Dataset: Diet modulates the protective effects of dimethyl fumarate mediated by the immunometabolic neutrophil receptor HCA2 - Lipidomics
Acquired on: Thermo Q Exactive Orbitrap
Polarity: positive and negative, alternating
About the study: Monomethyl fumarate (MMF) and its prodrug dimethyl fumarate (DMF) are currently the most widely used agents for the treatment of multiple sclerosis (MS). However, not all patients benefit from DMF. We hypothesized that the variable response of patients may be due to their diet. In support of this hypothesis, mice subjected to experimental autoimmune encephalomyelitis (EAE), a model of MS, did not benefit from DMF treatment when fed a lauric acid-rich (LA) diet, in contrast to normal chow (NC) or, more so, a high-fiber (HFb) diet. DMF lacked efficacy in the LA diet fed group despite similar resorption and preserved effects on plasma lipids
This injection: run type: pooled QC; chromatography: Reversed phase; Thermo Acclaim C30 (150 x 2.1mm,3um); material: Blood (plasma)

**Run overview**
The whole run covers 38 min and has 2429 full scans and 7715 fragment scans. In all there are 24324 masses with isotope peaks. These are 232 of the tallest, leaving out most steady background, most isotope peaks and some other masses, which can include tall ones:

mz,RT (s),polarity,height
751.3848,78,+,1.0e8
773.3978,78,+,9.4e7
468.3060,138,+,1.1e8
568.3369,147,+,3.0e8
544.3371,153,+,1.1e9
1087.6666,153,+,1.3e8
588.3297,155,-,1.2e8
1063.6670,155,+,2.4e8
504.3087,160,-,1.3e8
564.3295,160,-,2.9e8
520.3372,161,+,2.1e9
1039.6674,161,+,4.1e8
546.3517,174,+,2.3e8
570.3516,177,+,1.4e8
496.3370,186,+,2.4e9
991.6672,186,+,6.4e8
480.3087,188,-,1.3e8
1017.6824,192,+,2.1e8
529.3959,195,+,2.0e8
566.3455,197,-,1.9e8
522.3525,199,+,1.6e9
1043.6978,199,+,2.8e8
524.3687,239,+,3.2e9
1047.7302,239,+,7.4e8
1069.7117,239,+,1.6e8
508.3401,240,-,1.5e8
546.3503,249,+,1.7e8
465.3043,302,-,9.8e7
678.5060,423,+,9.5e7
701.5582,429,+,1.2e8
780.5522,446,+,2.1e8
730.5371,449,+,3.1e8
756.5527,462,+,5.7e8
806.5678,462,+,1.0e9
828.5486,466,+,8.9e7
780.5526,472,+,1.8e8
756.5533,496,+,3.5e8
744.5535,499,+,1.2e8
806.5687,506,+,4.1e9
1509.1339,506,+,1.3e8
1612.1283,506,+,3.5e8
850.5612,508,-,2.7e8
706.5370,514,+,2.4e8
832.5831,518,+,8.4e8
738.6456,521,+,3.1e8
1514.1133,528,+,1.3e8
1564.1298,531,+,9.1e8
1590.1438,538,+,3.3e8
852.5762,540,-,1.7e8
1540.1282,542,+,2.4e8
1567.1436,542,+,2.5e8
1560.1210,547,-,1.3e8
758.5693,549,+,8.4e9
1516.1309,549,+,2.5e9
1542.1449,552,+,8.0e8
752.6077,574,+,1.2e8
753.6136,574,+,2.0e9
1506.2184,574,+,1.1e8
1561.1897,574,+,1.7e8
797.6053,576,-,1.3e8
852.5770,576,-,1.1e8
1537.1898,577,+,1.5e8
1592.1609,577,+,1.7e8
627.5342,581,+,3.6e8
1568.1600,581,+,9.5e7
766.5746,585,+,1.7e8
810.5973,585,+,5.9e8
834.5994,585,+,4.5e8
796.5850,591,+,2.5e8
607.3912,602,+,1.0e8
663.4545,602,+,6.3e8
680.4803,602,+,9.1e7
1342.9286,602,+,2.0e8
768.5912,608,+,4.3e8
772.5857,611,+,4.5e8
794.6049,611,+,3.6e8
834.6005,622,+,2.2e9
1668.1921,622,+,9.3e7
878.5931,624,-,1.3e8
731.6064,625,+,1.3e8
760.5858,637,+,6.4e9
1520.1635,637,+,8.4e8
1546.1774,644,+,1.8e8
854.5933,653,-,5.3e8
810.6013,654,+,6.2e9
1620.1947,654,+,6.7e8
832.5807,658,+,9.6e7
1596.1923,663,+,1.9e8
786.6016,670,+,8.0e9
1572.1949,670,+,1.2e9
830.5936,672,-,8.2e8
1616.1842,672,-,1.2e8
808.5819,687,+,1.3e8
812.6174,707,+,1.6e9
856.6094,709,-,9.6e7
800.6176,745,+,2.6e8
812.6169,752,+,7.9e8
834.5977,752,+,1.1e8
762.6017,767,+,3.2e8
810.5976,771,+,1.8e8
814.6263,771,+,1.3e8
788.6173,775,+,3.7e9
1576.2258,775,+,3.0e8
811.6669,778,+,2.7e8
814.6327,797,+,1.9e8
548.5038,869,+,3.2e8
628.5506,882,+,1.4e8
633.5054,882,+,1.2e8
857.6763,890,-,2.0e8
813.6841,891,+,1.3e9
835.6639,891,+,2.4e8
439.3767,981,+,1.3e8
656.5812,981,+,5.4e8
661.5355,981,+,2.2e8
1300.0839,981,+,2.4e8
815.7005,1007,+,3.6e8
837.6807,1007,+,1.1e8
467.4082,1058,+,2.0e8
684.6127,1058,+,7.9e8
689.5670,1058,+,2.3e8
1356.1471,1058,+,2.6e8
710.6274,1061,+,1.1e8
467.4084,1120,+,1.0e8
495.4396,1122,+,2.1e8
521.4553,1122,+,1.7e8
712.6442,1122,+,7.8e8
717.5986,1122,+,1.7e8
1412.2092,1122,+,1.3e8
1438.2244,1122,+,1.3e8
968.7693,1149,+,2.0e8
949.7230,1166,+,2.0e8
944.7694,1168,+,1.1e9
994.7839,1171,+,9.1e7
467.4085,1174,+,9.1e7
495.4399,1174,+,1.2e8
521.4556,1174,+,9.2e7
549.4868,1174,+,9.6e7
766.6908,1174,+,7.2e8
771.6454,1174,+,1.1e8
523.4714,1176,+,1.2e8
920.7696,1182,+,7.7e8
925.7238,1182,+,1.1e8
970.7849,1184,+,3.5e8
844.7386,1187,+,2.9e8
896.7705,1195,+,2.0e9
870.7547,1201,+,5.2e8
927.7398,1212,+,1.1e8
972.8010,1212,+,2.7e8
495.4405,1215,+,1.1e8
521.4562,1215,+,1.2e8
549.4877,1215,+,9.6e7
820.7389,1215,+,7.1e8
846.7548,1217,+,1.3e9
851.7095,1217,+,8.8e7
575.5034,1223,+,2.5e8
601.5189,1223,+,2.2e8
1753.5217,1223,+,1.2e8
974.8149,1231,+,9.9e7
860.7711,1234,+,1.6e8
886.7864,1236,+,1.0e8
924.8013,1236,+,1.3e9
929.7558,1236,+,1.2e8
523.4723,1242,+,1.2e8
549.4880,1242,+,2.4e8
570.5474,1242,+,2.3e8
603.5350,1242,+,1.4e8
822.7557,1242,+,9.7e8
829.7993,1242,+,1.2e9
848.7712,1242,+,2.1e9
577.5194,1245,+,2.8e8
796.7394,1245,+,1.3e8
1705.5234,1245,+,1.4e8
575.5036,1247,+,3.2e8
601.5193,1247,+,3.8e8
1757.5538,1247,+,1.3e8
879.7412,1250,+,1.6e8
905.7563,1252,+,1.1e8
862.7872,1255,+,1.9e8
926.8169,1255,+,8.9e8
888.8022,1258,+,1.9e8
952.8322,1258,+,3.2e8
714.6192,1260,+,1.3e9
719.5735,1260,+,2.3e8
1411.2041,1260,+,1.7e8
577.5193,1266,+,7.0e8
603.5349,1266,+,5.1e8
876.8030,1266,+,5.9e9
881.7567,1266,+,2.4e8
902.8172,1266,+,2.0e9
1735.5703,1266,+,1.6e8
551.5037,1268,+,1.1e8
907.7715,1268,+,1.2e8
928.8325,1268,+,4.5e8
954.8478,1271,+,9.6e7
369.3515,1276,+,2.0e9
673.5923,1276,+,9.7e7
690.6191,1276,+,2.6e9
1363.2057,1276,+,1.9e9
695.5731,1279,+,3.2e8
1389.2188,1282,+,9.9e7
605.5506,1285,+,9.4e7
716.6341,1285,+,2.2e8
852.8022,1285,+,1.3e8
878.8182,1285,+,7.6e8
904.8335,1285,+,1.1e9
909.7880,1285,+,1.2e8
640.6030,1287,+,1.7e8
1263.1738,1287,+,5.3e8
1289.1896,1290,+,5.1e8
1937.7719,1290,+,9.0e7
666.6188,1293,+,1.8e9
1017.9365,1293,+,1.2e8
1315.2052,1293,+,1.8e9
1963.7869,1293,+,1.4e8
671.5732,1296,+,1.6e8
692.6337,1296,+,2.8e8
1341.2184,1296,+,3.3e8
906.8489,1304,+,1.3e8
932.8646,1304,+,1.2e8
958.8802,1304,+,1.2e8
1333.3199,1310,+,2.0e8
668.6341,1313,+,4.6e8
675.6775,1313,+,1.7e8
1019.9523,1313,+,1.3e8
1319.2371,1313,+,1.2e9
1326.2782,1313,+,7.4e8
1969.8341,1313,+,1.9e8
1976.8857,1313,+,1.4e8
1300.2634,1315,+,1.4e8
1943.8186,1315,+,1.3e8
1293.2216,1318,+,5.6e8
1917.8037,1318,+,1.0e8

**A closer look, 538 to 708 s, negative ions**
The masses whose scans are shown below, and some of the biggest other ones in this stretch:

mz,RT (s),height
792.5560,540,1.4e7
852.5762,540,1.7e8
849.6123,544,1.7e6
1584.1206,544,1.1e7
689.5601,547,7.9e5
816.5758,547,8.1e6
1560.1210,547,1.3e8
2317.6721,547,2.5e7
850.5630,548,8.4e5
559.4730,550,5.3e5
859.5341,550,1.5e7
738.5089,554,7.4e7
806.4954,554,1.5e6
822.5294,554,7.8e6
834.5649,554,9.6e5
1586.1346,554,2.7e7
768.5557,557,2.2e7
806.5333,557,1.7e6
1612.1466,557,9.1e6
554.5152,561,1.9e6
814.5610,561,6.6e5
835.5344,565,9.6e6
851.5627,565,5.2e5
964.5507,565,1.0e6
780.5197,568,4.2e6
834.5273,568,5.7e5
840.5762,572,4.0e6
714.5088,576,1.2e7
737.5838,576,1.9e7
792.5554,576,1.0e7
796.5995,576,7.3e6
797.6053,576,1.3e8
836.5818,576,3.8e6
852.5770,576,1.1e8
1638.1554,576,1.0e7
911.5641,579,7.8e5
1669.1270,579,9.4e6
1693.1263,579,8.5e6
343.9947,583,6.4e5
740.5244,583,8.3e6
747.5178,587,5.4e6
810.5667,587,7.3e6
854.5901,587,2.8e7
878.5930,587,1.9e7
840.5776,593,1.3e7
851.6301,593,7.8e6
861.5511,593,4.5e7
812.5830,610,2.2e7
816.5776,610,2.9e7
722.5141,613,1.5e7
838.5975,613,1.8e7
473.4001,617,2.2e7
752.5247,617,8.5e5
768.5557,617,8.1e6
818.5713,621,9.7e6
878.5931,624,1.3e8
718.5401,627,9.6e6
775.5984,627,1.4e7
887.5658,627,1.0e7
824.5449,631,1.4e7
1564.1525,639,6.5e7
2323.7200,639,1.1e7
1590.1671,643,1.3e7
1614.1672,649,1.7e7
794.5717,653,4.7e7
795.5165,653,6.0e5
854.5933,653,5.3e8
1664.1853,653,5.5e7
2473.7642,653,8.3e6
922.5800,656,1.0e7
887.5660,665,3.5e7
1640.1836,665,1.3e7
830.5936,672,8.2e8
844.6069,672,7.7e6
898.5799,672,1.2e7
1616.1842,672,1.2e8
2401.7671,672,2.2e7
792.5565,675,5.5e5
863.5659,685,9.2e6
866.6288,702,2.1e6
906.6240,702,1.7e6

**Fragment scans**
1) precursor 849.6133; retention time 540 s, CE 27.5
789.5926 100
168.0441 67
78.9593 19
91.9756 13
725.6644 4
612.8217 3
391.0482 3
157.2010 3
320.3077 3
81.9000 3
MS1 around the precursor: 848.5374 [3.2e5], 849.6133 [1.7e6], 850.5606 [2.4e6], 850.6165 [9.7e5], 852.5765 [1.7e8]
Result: Likely the lipid SM 42:6;O2 (C47H85N2O6P, [M+HCOO]-).
Peak assignments:
- 78.9593 O3P-
- 168.0441 C4H11NO4P-
- 789.5926 C46H82N2O6P- (loss of C2H4O2)

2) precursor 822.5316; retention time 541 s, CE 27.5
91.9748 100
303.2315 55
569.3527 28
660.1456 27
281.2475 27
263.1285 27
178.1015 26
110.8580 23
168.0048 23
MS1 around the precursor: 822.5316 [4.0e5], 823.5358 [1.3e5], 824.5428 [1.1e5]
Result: Likely the lipid PS 39:5 (C45H78NO10P, [M-H]-). This scan alone may not settle the call.
Peak assignments:
- 263.1285 C15H19O4-
- 281.2475 C18H33O2-
- 569.3527 C34H49O7-

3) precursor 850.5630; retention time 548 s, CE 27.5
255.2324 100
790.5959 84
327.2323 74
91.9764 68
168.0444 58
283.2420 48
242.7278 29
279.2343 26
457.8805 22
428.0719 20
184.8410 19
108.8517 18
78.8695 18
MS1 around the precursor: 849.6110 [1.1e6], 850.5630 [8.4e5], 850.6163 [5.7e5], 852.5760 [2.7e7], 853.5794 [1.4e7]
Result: Likely the lipid PC 38:6 (C46H80NO8P, [M+HCOO]-).
Peak assignments:
- 168.0444 C4H11NO4P-
- 255.2324 C16H31O2-
- 279.2343 C18H31O2-
- 283.2420 C21H31-

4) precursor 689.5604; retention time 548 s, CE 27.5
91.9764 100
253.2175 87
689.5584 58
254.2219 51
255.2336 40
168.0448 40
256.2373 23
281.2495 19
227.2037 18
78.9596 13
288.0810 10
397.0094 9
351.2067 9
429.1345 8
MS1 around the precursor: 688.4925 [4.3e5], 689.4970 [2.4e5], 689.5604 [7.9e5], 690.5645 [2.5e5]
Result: Ion formula probably C38H78N2O6P-. This ion alone may not settle the call.
Peak assignments:
- 78.9596 O3P-
- 227.2037 C14H27O2-
- 253.2175 C16H29O2-
- 255.2336 C16H31O2-
- 281.2495 C18H33O2-
- 689.5584 precursor

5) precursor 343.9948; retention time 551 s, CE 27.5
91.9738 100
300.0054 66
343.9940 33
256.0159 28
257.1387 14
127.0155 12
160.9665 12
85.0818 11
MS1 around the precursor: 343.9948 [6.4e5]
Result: Ion formula probably C14H6ClF3NO4-. This scan alone may not settle the call. Some main peaks are unassigned, so the spectrum may be mixed.

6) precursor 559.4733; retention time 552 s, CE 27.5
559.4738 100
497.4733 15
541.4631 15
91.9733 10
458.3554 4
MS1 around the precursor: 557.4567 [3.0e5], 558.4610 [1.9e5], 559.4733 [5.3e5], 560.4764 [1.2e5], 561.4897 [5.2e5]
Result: Ion C36H63O4-, likely [M-H]- of C36H64O4; structure open. Likely class: Fatty Acyls.
Structure candidates for C36H64O4 [M-H]-, most likely first:
- CCCCCCC1C=CC(CCCCCCCC(=O)O)C(C=CCCCCCCCC(=O)O)C1CCCCCC: 0.12
- CCCCCC1C=CC(CCCCCCCCC(=O)O)C(C=CCCCCCCCCC(=O)O)C1CCCCC: 0.10
- CCCCCC=CCC1C(CCCCCC)C=CC(CCCCCCCC(=O)O)C1CCCCCCCC(=O)O: 0.08
- CCCCCC=CC1C(CCCCC)C=CC(CCCCCCCCC(=O)O)C1CCCCCCCCC(=O)O: 0.05
- something else: 0.65
Peak assignments:
- 497.4733 C35H61O- (loss of CH2O3)
- 541.4631 C36H61O3- (loss of H2O)
- 559.4738 precursor

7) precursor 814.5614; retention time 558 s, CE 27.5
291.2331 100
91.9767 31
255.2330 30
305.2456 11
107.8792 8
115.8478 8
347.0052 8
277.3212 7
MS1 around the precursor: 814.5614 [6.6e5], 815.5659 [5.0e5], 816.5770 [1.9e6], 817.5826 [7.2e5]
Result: The ion is C44H81NO10P-. Likely class: Glycerophospholipids.
Peak assignments:
- 255.2330 C16H31O2-
- 291.2331 C19H31O2-

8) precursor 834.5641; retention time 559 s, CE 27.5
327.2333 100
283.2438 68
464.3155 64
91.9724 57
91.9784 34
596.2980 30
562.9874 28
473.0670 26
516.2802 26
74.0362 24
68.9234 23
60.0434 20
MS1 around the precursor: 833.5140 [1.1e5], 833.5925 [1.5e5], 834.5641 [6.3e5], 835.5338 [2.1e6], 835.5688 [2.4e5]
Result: Ion C47H81NO9P-, likely [M+HCOO]- of C46H80NO7P; structure open. Likely class: Glycerophospholipids.
Peak assignments:
- 283.2438 C21H31-
- 596.2980 C30H47NO9P-

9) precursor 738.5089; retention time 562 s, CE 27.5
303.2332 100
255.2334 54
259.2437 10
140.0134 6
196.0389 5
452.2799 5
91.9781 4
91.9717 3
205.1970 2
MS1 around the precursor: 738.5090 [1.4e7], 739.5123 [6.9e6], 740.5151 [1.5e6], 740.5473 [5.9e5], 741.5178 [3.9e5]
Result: Fragments are those of a phosphatidylethanolamine. Mass fits PE 16:0_20:4, C41H74NO8P, as [M-H]-. Double-bond positions are not determined.
Peak assignments:
- 140.0134 C2H7NO4P-
- 196.0389 C5H11NO5P-
- 255.2334 C16H31O2-
- 259.2437 C19H31-
- 303.2332 C20H31O2-
- 452.2799 C21H43NO7P-

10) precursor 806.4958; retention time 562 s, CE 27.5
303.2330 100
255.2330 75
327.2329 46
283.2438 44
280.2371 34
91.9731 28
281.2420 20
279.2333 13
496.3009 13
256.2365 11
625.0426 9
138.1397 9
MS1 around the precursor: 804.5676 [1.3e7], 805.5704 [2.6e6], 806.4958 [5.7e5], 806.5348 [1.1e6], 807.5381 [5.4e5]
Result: Comes out with scan 9, and the two masses fit one molecule, C41H74NO8P, as [M-H]- there and [M-H+HCOONa]- here. So this ion is probably C42H74NNaO10P-.
Peak assignments:
- 255.2330 C16H31O2-

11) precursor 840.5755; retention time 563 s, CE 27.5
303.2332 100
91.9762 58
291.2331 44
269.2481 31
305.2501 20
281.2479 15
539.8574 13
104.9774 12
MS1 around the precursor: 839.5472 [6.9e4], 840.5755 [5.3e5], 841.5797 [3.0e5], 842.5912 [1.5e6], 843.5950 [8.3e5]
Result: Ion C46H83NO10P-, likely [M+HCOO]- of C45H82NO8P; structure open. Likely class: Glycerophospholipids.
Peak assignments:
- 269.2481 C17H33O2-
- 281.2479 C18H33O2-
- 291.2331 C19H31O2-
- 303.2332 C20H31O2-
- 305.2501 C20H33O2-

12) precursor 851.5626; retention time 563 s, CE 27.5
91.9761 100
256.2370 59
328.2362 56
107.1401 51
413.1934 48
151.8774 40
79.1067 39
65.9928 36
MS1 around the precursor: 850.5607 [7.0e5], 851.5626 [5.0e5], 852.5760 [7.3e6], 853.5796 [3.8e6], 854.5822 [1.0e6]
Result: Ion formula probably C47H81NO10P-. What was isolated is the M+1 isotope of that ion.

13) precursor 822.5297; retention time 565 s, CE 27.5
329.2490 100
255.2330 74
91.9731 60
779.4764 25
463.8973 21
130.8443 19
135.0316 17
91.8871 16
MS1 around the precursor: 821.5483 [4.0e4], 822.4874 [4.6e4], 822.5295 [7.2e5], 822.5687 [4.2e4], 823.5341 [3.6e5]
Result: A weak lead: PE 40:6;O2, C45H78NO10P, [M-H]-.
Peak assignments:
- 255.2330 C16H31O2-
- 329.2490 C22H33O2-
- 779.4764 C42H70NO10P-•

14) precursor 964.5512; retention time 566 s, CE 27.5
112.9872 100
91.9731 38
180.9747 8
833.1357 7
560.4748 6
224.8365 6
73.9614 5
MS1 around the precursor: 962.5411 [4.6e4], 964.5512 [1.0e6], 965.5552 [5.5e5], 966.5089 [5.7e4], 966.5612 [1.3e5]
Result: Ion formula probably C49H82F3NO12P-. This ion alone may not settle the call.
Peak assignments:
- 112.9872 C2F3O2-

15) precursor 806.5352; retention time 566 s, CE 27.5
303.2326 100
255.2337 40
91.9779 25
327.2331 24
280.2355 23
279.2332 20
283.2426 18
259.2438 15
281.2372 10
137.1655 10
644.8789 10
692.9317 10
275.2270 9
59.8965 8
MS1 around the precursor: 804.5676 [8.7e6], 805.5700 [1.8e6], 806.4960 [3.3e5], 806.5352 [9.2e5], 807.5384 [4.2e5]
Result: Ion C45H77NO9P-, likely [M-H]- of C45H78NO9P; structure open. Likely class: Glycerophospholipids. This scan alone may not settle the call.
Structure candidates for C45H78NO9P [M-H]-, most likely first:
- CCC=CCC=CCC=CCC=CCCCCCCC(=O)OCC(COP(=O)(O)OCCNC(=O)CCCCCCCCCC=CCCCCCC)OC(C)=O: 0.07
- CCCCCC=CCC=CCC=CCC=CCCCC(=O)OC(COC(C)=O)COP(=O)(O)OCCNC(=O)CCCCCCCCCC=CCCCCCC: 0.04
- CCC=CCC=CCC=CCC=CCCCCCCC(=O)OCC(COP(=O)(O)OCCNC(=O)CCCCC)OC(=O)CCCCCCCC=CCCCC: 0.04
- something else: 0.85
Peak assignments:
- 255.2337 C16H31O2-
- 259.2438 C19H31-
- 279.2332 C18H31O2-
- 283.2426 C21H31-
- 303.2326 C20H31O2-

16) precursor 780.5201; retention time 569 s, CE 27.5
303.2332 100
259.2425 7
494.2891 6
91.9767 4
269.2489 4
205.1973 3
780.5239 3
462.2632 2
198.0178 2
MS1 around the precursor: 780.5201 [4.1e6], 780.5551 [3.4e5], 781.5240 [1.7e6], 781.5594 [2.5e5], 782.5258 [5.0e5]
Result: Ion formula probably C43H75NO9P-.
Structure candidates for C43H76NO9P [M-H]-, most likely first:
- CCCCCC=CCC=CCC=CCC=CCCCC(=O)OC(COC(C)=O)COP(=O)(O)OCCNC(=O)CCCCCCCCCCCCCCC: 0.21
- CCCCCC=CCC=CCC=CCC=CCCCC(=O)OCC(COP(=O)(O)OCCNC(=O)CCCCCCCCCCCCCCC)OC(C)=O: 0.08
- something else: 0.71
Peak assignments:
- 259.2425 C19H31-
- 303.2332 C20H31O2-
- 494.2891 C23H45NO8P-
- 780.5239 precursor

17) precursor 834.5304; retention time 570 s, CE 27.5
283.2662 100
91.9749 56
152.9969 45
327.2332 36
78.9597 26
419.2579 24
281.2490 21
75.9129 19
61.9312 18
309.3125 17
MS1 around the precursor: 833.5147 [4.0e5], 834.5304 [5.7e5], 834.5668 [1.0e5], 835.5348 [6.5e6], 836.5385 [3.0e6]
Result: Formula: undetermined. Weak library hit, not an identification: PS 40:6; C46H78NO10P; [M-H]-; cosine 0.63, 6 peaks. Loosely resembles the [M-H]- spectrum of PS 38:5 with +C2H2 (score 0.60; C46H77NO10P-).

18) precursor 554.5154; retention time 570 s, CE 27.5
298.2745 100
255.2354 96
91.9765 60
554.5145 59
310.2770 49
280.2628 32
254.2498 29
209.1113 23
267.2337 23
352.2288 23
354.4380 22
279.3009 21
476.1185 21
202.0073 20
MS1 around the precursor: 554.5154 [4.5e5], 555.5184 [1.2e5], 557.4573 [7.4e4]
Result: Ion formula probably C34H68NO4-. This ion alone may not settle the call.
Peak assignments:
- 254.2498 C16H32NO-
- 255.2354 C16H31O2-
- 267.2337 C17H31O2-
- 298.2745 C18H36NO2-
- 310.2770 C19H36NO2-
- 554.5145 precursor

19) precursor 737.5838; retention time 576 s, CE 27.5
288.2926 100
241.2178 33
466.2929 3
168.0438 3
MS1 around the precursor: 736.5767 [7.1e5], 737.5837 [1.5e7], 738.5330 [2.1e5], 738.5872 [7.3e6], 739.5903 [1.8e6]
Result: Tentative formulas, best first: C39H82N2O8P- 0.30. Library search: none.

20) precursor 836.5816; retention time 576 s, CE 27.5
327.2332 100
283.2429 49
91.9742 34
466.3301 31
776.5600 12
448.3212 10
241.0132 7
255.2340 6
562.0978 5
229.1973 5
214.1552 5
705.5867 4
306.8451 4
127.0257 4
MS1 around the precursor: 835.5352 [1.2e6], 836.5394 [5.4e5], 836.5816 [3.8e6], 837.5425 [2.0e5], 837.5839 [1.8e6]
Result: Likely the lipid PC O-38:6 (C46H82NO7P, [M+HCOO]-).
Peak assignments:
- 229.1973 C17H25-
- 241.0132 C6H10O8P-
- 255.2340 C16H31O2-
- 283.2429 C21H31-
- 466.3301 C23H49NO6P-
- 776.5600 C45H79NO7P- (loss of C2H4O2)

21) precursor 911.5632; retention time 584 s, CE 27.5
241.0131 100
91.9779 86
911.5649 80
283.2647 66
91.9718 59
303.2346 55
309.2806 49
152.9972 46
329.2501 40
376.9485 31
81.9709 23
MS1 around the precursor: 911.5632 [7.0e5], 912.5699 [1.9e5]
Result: Level 3: PI 40:5 | C49H85O13P | [M-H]-. Only the total of carbons and double bonds is known.
Peak assignments:
- 152.9972 C3H6O5P-
- 241.0131 C6H10O8P-
- 283.2647 C18H35O2-
- 303.2346 C20H31O2-
- 309.2806 C20H37O2-
- 329.2501 C22H33O2-
- 911.5649 precursor

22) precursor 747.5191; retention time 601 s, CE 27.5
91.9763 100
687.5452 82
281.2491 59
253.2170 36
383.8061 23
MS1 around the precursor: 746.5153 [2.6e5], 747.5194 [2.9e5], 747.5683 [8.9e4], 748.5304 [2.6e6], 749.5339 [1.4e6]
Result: Ion formula probably C40H76O10P-.
Peak assignments:
- 253.2170 C16H29O2-
- 281.2491 C18H33O2-

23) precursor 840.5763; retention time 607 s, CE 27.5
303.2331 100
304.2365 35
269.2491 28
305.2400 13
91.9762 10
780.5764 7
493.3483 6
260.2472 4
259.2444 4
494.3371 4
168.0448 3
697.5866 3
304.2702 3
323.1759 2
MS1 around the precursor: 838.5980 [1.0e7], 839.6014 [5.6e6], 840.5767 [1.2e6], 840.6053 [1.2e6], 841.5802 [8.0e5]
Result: The ion is C46H83NO10P-. Likely class: Glycerophospholipids.
Peak assignments:
- 259.2444 C19H31-
- 269.2491 C17H33O2-
- 303.2331 C20H31O2-
- 493.3483 C29H50O4P-

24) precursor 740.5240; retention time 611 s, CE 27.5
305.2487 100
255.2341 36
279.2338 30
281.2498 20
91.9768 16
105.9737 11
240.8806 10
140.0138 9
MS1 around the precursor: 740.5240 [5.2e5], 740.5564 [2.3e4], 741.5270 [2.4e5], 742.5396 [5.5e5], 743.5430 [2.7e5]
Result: Ion C41H75NO8P-, likely [M-H]- of C41H76NO8P; structure open. Likely class: Glycerophospholipids.
Peak assignments:
- 255.2341 C16H31O2-
- 279.2338 C18H31O2-
- 281.2498 C18H33O2-
- 305.2487 C20H33O2-

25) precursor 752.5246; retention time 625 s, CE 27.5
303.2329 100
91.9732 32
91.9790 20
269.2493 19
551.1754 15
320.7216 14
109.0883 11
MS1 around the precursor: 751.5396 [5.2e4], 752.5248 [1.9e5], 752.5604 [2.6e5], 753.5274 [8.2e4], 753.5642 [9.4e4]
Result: Ion C42H75NO8P-, likely [M-H]- of C42H76NO8P; structure open. Likely class: Glycerophospholipids.
Peak assignments:
- 269.2493 C17H33O2-
- 303.2329 C20H31O2-

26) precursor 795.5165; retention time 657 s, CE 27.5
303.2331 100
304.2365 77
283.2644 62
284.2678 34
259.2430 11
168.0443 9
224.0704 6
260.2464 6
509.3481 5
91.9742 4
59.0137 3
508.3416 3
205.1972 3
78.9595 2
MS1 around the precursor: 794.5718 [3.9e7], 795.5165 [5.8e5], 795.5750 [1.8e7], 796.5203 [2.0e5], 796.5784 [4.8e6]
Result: Ion C44H76O10P-, likely [M-H]- of C44H77O10P; structure open. Likely class: Glycerophospholipids.
Peak assignments:
- 259.2430 C19H31-
- 283.2644 C18H35O2-
- 303.2331 C20H31O2-
- 509.3481 C29H49O7-

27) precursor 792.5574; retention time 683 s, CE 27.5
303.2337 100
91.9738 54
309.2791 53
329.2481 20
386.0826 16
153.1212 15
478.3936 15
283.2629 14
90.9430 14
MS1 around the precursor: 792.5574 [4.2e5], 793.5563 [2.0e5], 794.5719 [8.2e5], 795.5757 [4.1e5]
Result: Ion C45H79NO8P-, likely [M-H]- of C45H80NO8P; structure open. Likely class: Glycerophospholipids.
Peak assignments:
- 303.2337 C20H31O2-
- 309.2791 C20H37O2-
- 329.2481 C22H33O2-
- 478.3936 C29H52NO4-

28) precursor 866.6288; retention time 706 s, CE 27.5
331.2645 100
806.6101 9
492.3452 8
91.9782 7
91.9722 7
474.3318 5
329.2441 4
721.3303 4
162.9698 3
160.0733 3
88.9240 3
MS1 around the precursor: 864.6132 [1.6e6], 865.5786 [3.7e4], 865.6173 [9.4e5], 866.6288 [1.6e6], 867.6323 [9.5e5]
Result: A weak lead: PC O-40:5, C48H88NO7P, [M+HCOO]-. The call may need more than this one scan.
Peak assignments:
- 331.2645 C22H35O2-
- 492.3452 C25H51NO6P-
- 806.6101 C47H85NO7P- (loss of C2H4O2)

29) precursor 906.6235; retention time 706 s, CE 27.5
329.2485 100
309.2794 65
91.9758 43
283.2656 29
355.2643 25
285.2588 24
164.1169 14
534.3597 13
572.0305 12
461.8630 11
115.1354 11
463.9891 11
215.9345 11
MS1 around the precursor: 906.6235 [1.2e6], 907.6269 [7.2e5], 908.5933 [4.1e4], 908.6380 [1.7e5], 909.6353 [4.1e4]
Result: The ion is C51H89NO10P-. Likely class: Glycerophospholipids.
Peak assignments:
- 283.2656 C18H35O2-
- 285.2588 C21H33-
- 309.2794 C20H37O2-
- 329.2485 C22H33O2-
- 534.3597 C27H53NO7P-

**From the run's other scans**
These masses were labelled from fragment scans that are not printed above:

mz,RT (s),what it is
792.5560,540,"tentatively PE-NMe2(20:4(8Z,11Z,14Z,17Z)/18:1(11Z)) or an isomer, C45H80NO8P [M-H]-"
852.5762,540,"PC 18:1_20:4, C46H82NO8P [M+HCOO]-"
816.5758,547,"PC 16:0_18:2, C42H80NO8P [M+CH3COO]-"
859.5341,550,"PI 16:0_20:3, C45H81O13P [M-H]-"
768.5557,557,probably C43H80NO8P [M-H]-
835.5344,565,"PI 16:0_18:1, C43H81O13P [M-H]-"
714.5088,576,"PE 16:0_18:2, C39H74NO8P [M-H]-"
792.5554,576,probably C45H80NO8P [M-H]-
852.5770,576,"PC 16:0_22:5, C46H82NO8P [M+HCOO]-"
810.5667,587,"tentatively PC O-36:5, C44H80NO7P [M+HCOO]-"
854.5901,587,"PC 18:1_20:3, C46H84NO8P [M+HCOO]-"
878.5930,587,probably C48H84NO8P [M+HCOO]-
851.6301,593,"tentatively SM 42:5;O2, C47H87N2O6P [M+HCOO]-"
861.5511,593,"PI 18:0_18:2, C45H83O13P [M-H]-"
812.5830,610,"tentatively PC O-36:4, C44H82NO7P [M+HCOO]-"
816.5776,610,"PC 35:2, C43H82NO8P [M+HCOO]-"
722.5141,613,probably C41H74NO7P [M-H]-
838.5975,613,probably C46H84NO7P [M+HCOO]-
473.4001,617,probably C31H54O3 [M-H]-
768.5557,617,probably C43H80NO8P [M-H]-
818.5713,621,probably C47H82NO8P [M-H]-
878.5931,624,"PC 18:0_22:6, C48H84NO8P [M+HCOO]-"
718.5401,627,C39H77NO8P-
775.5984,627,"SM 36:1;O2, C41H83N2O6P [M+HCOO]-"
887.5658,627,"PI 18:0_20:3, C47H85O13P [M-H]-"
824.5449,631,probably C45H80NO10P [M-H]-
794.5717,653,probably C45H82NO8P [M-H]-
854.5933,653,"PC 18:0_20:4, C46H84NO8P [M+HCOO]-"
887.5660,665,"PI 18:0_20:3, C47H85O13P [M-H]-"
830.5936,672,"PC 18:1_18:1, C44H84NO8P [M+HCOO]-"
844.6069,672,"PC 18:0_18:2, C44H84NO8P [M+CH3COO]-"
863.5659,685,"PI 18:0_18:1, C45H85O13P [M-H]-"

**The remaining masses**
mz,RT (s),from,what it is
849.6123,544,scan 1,"likely SM 42:6;O2, C47H85N2O6P [M+HCOO]-"
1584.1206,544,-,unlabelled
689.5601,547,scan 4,tentatively C38H78N2O6P-
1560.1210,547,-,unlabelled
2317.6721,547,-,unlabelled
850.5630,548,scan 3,"likely PC 38:6, C46H80NO8P [M+HCOO]-"
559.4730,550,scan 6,probably C36H64O4 [M-H]-
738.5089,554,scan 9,"PE 16:0_20:4, C41H74NO8P [M-H]-"
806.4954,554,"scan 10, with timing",probably [M-H+HCOONa]- of the molecule that gives 738.5089 (PE 16:0_20:4)
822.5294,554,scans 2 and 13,"likely PS 39:5, C45H78NO10P [M-H]-"
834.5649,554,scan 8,probably C46H80NO7P [M+HCOO]-
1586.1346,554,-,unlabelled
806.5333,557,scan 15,probably C45H78NO9P [M-H]-
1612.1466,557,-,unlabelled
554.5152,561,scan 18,tentatively C34H68NO4-
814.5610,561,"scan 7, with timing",probably [M+HCOO]- of the molecule that gives 768.5557 (C43H80NO8P)
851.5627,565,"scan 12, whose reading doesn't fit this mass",unlabelled
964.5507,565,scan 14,tentatively C49H82F3NO12P-
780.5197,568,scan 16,tentatively C43H75NO9P-
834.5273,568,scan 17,unlabelled
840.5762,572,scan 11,probably C45H82NO8P [M+HCOO]-
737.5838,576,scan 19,unlabelled
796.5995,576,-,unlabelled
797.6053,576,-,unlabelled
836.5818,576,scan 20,"likely PC O-38:6, C46H82NO7P [M+HCOO]-"
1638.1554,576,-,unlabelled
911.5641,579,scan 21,"PI 40:5, C49H85O13P [M-H]-"
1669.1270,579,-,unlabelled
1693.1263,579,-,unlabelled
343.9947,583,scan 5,tentatively C14H6ClF3NO4- (the spectrum may be mixed)
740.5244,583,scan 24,probably C41H76NO8P [M-H]-
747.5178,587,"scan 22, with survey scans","probably an isotope peak of 746.5140, and not the ion that its scan alone suggests"
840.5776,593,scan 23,C46H83NO10P-
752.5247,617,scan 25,probably C42H76NO8P [M-H]-
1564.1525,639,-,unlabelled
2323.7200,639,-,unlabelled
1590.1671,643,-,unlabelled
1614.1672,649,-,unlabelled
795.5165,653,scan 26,probably C44H77O10P [M-H]-
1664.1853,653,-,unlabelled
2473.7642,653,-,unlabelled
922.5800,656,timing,probably [M+HCOO+HCOONa]- of the molecule that gives 854.5933 (PC 18:0_20:4)
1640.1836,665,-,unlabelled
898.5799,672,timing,probably [M+HCOO+HCOONa]- of the molecule that gives 830.5936 (PC 18:1_18:1)
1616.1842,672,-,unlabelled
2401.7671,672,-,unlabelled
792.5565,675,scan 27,probably C45H80NO8P [M-H]-
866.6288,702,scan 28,"tentatively PC O-40:5, C48H88NO7P [M+HCOO]-"
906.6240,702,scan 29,C51H89NO10P-

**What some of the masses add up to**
- At 554 s, 2 masses probably come from one molecule, PE 16:0_20:4 (C41H74NO8P): 738.5089 [M-H]- and 806.4954 [M-H+HCOONa]-.
- At 557 s, 2 masses probably come from one molecule, C43H80NO8P: 768.5557 [M-H]- and 814.5610 [M+HCOO]-.
- At 653 s, 2 masses probably come from one molecule, PC 18:0_20:4 (C46H84NO8P): 854.5933 [M+HCOO]- and 922.5800 [M+HCOO+HCOONa]-.
- At 672 s, 2 masses probably come from one molecule, PC 18:1_18:1 (C44H84NO8P): 830.5936 [M+HCOO]- and 898.5799 [M+HCOO+HCOONa]-.